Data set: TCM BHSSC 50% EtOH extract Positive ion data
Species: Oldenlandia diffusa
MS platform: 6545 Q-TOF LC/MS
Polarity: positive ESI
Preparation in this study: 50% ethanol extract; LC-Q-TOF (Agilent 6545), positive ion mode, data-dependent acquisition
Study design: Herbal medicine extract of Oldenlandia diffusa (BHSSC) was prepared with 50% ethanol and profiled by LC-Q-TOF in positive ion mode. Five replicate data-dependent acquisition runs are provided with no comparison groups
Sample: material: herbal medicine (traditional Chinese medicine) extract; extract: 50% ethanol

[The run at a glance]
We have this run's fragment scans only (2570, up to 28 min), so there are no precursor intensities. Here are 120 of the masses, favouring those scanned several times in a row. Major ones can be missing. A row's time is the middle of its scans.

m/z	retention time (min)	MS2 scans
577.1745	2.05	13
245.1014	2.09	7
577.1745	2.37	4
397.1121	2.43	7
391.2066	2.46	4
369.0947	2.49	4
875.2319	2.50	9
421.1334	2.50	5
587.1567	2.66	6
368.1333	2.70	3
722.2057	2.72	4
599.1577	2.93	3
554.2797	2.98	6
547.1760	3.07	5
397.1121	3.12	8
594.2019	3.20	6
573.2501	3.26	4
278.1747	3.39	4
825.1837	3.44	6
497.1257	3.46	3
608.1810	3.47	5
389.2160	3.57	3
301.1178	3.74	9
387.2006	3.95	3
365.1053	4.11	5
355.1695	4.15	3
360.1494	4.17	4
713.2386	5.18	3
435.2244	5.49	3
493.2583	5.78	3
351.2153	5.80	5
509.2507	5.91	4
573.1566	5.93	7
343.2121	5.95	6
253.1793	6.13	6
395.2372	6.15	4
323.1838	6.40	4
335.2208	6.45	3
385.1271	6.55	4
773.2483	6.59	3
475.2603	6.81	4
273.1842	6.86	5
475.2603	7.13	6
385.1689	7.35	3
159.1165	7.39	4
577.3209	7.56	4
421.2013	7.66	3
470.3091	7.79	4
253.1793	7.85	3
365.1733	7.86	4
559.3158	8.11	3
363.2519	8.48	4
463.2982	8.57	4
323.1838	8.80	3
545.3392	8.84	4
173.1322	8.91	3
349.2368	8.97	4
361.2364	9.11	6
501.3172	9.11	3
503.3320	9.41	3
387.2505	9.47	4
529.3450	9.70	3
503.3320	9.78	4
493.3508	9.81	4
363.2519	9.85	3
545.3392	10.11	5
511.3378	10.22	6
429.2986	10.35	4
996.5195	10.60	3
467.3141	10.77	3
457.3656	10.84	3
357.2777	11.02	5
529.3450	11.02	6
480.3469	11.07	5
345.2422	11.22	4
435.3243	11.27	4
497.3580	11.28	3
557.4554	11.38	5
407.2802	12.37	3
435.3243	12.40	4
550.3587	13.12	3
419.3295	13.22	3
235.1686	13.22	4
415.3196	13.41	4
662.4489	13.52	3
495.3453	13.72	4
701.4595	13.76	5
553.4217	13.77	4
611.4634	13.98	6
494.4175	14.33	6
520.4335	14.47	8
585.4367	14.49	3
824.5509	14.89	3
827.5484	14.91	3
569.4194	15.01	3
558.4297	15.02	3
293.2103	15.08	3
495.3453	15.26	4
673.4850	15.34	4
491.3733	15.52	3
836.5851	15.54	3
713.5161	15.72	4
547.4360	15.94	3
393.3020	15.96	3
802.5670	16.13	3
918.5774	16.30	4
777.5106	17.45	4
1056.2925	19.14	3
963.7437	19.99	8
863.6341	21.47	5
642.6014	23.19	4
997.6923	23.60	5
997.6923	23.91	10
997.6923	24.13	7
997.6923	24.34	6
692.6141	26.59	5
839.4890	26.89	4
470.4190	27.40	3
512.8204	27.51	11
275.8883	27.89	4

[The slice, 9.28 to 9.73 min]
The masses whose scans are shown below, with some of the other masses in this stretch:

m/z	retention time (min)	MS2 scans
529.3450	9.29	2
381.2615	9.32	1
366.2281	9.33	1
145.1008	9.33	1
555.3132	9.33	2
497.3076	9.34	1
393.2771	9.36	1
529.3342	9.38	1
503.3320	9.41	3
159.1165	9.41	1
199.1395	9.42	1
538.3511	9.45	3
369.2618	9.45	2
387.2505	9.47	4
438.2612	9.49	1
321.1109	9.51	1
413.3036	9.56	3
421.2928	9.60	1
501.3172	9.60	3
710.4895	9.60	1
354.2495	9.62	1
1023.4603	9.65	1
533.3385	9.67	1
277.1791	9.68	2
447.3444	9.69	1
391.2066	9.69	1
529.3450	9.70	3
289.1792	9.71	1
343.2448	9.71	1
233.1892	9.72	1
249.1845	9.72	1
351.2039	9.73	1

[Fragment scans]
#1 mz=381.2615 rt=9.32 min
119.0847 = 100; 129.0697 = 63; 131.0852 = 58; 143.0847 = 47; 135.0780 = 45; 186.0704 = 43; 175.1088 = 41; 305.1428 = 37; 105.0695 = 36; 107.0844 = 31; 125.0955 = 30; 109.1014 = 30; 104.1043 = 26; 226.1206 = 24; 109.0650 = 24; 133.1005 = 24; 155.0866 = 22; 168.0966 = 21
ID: Best ion formula, uncertain: C20H38NaO5+. Another ion of the same compound would help confirm this.

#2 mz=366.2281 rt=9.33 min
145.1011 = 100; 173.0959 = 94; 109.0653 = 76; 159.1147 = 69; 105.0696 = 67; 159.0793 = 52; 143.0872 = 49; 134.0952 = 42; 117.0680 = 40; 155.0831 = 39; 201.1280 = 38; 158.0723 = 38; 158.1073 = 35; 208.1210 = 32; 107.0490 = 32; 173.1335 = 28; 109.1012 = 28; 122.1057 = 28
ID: Ion formula C20H32NO5+; adduct and structure open.

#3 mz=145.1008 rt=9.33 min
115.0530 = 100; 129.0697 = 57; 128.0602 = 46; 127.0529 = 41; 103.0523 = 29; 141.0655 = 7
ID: Fragments: 129.0697 C10H9+, 115.0530 C9H7+. Ion formula C11H13+; adduct and structure open.

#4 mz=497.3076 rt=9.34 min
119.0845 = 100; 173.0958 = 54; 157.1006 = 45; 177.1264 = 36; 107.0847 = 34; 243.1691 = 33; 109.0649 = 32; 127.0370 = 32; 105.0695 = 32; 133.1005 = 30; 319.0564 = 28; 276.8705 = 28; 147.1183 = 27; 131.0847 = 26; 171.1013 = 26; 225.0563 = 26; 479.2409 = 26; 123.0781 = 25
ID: Small ions: 157.1006 C12H13+, 133.1005 C10H13+, 105.0695 C8H9+.

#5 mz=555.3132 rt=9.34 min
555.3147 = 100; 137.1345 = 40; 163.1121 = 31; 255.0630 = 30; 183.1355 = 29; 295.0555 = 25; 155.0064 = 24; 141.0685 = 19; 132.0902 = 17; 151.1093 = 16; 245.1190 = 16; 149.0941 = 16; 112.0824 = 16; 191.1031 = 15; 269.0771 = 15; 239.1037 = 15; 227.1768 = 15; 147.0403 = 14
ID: Small ions: 163.1121 C11H15O+.

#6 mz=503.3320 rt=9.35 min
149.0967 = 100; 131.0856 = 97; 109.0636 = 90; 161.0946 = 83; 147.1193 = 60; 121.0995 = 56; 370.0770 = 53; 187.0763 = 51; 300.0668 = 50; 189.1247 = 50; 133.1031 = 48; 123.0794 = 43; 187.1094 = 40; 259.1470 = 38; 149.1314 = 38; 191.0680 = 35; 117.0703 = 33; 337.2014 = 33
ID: Small ions: 149.0967 C10H13O+, 131.0856 C10H11+, 117.0703 C9H9+.

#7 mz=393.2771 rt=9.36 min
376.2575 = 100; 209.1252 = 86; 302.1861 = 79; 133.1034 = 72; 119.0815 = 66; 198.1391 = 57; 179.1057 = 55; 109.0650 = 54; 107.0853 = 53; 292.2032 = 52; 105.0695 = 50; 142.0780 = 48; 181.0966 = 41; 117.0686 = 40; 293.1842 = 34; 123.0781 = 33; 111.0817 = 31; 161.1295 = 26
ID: Small ions: 107.0853 C8H11+, 105.0695 C8H9+.

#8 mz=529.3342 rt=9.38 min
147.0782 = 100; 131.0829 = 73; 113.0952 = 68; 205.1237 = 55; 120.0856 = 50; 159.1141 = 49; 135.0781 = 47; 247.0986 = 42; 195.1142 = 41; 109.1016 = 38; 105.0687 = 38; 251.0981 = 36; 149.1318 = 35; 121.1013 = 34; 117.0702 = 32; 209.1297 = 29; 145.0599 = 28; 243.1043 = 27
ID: Small ions: 149.1318 C11H17+, 121.1013 C9H13+, 117.0702 C9H9+, 109.1016 C8H13+.

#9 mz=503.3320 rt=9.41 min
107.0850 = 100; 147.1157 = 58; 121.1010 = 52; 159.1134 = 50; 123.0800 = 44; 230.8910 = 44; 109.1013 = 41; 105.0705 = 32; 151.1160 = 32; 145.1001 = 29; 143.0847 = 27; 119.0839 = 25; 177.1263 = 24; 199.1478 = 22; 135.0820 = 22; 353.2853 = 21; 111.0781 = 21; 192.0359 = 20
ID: Best ion formula, uncertain: C30H47O6+. The call may need more than this one scan.

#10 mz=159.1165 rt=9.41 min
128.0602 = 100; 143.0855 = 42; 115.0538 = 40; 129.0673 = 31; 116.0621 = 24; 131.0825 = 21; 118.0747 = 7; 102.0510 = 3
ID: Ion formula C12H15+; adduct and structure open. Much of the strong signal is not assigned to this ion.

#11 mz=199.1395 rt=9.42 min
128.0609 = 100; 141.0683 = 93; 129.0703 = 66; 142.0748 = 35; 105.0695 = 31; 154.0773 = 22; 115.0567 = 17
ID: Not annotated.

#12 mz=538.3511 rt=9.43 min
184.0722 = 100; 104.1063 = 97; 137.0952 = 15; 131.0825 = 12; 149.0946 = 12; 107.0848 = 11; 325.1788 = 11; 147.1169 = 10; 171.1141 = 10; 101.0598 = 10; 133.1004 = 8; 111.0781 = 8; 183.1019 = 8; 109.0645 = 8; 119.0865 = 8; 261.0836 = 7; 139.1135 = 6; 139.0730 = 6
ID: Assigned product ions: 184.0722 C5H15NO4P+, 104.1063 C5H14NO+. Likely the lipid LPC 18:1;O (C26H52NO8P, [M+H]+).

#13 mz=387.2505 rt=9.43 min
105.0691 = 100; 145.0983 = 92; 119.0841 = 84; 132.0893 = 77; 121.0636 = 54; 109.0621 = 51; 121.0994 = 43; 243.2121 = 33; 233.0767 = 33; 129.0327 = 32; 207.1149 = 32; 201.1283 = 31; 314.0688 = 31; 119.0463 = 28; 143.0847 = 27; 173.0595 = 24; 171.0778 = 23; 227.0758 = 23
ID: Best ion formula, uncertain: C24H35O4+. The call may need more than this one scan. Much of the strong signal is not assigned to this ion.

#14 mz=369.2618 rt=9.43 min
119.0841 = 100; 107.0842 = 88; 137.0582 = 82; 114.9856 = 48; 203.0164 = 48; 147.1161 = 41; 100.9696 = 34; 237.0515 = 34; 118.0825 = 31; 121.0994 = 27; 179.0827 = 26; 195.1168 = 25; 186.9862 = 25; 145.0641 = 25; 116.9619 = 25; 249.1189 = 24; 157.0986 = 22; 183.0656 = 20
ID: Peaks explained: 119.0841 C9H11+, 107.0842 C8H11+. Best ion formula, uncertain: C21H37O5+.

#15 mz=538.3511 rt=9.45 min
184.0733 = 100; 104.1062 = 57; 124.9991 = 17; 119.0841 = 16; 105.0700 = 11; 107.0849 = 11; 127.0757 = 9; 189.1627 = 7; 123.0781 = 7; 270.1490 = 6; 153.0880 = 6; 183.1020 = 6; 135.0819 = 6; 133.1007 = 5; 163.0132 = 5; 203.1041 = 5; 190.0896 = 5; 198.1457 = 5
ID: A weak lead: LPC 18:1;O, C26H52NO8P, [M+H]+.

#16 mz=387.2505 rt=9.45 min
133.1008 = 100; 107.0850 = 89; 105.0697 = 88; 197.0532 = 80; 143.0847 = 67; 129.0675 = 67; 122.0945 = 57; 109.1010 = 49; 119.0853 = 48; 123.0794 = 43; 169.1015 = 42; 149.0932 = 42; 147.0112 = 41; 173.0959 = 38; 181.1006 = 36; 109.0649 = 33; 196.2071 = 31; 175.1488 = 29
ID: Candidate ion formulas, none certain: C22H36NaO4+ 0.08. Small ions: 133.1008 C10H13+, 119.0853 C9H11+, 109.1010 C8H13+, 107.0850 C8H11+, 105.0697 C8H9+.

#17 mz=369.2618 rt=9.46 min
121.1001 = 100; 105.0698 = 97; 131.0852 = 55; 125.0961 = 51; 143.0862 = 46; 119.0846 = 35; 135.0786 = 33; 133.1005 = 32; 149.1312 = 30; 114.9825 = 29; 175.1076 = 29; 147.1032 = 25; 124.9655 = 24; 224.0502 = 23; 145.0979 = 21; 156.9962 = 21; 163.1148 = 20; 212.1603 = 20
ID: Assigned ions: 131.0852 C10H11+, 125.0961 C8H13O+, 121.1001 C9H13+, 105.0698 C8H9+. Best ion formula, uncertain: C21H37O5+.

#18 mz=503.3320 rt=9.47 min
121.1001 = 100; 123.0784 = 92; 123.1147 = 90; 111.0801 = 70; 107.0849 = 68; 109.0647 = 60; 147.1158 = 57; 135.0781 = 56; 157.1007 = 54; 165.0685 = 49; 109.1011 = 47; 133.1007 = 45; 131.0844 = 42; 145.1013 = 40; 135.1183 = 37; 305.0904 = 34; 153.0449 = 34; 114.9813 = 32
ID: Small ions: 157.1007 C12H13+, 145.1013 C11H13+, 133.1007 C10H13+, 109.1011 C8H13+.

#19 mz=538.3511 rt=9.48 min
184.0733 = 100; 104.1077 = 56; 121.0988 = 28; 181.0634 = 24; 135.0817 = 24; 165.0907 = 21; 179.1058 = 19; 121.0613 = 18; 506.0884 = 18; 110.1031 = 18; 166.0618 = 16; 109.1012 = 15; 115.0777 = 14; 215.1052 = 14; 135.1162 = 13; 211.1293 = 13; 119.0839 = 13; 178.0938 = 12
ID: Ion C26H53NO8P+, likely [M+H]+ of C26H52NO8P; structure open. Class: Glycerophospholipids. A better scan would help confirm this.

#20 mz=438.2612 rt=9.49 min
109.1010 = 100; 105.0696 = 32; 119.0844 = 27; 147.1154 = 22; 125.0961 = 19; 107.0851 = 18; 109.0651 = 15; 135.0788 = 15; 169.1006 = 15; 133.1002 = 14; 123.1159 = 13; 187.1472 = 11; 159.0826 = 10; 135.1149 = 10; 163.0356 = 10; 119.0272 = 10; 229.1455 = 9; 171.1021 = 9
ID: Small ions: 169.1006 C13H13+, 109.1010 C8H13+, 107.0851 C8H11+, 105.0696 C8H9+.

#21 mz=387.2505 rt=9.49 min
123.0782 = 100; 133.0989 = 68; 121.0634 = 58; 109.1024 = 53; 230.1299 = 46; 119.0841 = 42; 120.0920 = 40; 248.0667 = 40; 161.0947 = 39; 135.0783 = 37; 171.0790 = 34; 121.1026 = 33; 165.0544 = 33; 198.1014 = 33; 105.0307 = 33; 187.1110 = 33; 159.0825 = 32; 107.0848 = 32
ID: No confident match or formula.

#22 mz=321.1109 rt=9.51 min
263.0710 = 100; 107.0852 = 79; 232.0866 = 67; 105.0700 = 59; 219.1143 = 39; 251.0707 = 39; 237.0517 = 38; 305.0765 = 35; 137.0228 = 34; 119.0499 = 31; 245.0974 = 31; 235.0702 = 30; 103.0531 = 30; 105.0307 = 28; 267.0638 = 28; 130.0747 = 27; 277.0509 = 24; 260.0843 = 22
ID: Peaks explained: 263.0710 C17H11O3+, 251.0707 C16H11O3+, 237.0517 C15H9O3+, 219.1143 C17H15+, 107.0852 C8H11+, 105.0700 C8H9+. Best ion formula, uncertain: C20H17O4+.

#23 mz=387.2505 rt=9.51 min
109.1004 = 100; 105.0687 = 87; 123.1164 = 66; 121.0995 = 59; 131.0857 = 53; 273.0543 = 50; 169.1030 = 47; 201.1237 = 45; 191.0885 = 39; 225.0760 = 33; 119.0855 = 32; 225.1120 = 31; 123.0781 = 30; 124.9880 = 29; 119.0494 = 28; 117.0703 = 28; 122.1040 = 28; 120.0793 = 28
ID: Small ions: 131.0857 C10H11+, 123.1164 C9H15+, 119.0855 C9H11+, 117.0703 C9H9+.

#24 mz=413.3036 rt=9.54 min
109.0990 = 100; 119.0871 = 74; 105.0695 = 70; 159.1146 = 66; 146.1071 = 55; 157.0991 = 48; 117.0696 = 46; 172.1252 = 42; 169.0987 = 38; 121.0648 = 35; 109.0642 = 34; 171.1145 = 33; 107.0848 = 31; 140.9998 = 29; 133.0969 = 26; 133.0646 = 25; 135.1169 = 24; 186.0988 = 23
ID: Small ions: 135.1169 C10H15+, 117.0696 C9H9+, 105.0695 C8H9+.

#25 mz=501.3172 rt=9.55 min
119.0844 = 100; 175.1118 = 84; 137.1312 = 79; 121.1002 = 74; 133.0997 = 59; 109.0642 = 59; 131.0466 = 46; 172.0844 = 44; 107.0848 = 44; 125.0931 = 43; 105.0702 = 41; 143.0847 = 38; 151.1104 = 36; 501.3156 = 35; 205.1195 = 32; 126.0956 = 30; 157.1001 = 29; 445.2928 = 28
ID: Candidate ion formulas, none certain: C28H46NaO6+ 0.11. Small ions: 105.0702 C8H9+.

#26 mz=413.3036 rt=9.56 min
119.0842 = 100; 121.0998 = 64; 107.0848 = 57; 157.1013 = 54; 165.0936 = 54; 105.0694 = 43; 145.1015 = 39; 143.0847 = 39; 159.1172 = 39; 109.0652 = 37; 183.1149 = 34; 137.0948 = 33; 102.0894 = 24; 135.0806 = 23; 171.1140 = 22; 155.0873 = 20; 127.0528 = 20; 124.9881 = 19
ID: Small ions: 159.1172 C12H15+, 157.1013 C12H13+, 145.1015 C11H13+, 105.0694 C8H9+.

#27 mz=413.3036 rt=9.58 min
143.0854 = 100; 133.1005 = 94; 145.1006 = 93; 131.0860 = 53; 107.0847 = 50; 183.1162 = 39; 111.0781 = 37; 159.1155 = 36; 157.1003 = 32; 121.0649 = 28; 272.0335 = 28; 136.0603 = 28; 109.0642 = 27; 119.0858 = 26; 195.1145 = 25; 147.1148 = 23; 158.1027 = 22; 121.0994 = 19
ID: Fragment formulas: 145.1006 C11H13+, 143.0854 C11H11+, 133.1005 C10H13+, 131.0860 C10H11+. Best ion formula, uncertain: C27H41O3+.

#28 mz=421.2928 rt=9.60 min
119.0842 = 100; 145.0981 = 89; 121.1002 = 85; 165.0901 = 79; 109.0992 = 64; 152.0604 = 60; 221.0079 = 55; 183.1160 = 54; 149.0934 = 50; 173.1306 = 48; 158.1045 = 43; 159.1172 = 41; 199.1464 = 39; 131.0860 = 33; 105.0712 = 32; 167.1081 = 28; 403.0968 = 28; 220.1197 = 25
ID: Small ions: 159.1172 C12H15+, 131.0860 C10H11+.

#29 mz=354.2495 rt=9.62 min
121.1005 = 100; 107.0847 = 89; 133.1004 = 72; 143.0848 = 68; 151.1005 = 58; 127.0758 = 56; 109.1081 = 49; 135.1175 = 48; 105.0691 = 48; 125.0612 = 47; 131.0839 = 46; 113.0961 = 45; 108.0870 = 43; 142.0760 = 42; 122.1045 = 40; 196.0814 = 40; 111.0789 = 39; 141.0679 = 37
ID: Candidate ion formulas, none certain: C16H36NO7+ 0.24. Small ions: 143.0848 C11H11+, 135.1175 C10H15+, 127.0758 C7H11O2+.

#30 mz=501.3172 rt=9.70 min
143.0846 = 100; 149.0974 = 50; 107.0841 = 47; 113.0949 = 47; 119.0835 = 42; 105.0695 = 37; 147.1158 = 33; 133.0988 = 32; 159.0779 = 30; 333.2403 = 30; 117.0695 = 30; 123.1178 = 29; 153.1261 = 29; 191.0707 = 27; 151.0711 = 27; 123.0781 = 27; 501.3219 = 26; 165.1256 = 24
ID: Small ions: 123.1178 C9H15+, 117.0695 C9H9+, 105.0695 C8H9+.

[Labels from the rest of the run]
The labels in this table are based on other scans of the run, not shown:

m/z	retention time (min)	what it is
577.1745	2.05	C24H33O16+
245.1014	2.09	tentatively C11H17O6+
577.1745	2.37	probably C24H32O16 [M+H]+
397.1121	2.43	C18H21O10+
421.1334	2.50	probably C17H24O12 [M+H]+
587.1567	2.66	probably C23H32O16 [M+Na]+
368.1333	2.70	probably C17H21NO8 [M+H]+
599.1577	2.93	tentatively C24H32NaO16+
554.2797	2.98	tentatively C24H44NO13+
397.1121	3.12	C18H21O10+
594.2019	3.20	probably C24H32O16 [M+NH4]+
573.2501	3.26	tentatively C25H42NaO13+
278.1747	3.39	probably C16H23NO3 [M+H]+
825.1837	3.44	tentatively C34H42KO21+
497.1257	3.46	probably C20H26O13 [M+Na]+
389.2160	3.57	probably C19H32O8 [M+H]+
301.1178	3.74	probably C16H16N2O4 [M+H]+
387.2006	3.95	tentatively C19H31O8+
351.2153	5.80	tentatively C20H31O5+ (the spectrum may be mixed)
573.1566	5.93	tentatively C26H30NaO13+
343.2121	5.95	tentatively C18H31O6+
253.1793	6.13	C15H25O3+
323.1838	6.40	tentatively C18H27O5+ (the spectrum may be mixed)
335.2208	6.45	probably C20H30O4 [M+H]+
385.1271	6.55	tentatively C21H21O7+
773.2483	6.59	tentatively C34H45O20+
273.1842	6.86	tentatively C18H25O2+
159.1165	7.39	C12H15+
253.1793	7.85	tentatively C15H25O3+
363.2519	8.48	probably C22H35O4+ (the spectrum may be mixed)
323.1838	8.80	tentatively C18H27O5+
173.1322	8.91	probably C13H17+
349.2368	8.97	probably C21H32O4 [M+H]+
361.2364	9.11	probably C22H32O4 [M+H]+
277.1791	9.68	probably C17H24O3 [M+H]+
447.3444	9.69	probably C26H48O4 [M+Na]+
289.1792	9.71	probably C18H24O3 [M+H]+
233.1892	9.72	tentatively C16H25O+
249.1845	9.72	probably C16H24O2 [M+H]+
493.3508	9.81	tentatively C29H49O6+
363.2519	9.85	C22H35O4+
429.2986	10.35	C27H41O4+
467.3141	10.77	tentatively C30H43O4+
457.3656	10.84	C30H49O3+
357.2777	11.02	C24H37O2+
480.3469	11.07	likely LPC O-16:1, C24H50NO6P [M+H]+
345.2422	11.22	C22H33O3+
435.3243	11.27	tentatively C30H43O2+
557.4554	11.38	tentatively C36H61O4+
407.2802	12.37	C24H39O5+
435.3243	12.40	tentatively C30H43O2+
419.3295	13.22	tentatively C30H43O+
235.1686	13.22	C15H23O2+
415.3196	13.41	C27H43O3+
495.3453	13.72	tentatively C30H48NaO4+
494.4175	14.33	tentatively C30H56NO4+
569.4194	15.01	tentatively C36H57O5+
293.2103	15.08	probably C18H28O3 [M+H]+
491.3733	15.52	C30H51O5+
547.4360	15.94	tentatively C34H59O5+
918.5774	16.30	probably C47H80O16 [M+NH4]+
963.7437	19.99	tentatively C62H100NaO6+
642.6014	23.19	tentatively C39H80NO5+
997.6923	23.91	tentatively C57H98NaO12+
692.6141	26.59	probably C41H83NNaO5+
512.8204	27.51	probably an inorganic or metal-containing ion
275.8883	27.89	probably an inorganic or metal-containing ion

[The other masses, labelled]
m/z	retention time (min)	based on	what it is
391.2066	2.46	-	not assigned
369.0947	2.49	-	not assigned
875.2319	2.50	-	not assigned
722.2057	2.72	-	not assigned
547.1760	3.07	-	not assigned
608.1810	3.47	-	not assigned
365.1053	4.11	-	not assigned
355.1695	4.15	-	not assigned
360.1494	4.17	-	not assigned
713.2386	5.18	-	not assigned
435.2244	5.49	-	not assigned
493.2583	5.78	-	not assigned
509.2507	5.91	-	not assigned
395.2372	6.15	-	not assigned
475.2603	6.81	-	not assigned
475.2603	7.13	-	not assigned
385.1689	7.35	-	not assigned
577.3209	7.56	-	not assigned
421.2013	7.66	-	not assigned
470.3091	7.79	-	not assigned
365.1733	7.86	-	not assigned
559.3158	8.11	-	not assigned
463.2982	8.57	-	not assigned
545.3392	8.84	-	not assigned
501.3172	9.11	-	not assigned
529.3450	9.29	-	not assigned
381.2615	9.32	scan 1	tentatively C20H38NaO5+
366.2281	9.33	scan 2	C20H32NO5+
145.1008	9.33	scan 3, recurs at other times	C11H13+ (perhaps background, or a peak's tail)
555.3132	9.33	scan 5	not assigned
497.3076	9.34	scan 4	not assigned
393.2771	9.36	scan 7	not assigned
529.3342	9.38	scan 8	not assigned
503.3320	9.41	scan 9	tentatively C30H47O6+
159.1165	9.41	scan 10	probably C12H15+ (the spectrum may be mixed)
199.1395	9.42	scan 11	not assigned
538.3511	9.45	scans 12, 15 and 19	likely LPC 18:1;O, C26H52NO8P [M+H]+
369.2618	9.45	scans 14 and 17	tentatively C21H37O5+
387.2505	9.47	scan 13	tentatively C24H35O4+ (the spectrum may be mixed)
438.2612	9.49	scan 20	not assigned
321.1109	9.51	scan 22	tentatively C20H17O4+
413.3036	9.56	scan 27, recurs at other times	tentatively C27H41O3+ (perhaps background, or a peak's tail)
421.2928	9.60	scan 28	not assigned
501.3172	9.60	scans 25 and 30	not assigned
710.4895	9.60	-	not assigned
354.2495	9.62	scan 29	not assigned
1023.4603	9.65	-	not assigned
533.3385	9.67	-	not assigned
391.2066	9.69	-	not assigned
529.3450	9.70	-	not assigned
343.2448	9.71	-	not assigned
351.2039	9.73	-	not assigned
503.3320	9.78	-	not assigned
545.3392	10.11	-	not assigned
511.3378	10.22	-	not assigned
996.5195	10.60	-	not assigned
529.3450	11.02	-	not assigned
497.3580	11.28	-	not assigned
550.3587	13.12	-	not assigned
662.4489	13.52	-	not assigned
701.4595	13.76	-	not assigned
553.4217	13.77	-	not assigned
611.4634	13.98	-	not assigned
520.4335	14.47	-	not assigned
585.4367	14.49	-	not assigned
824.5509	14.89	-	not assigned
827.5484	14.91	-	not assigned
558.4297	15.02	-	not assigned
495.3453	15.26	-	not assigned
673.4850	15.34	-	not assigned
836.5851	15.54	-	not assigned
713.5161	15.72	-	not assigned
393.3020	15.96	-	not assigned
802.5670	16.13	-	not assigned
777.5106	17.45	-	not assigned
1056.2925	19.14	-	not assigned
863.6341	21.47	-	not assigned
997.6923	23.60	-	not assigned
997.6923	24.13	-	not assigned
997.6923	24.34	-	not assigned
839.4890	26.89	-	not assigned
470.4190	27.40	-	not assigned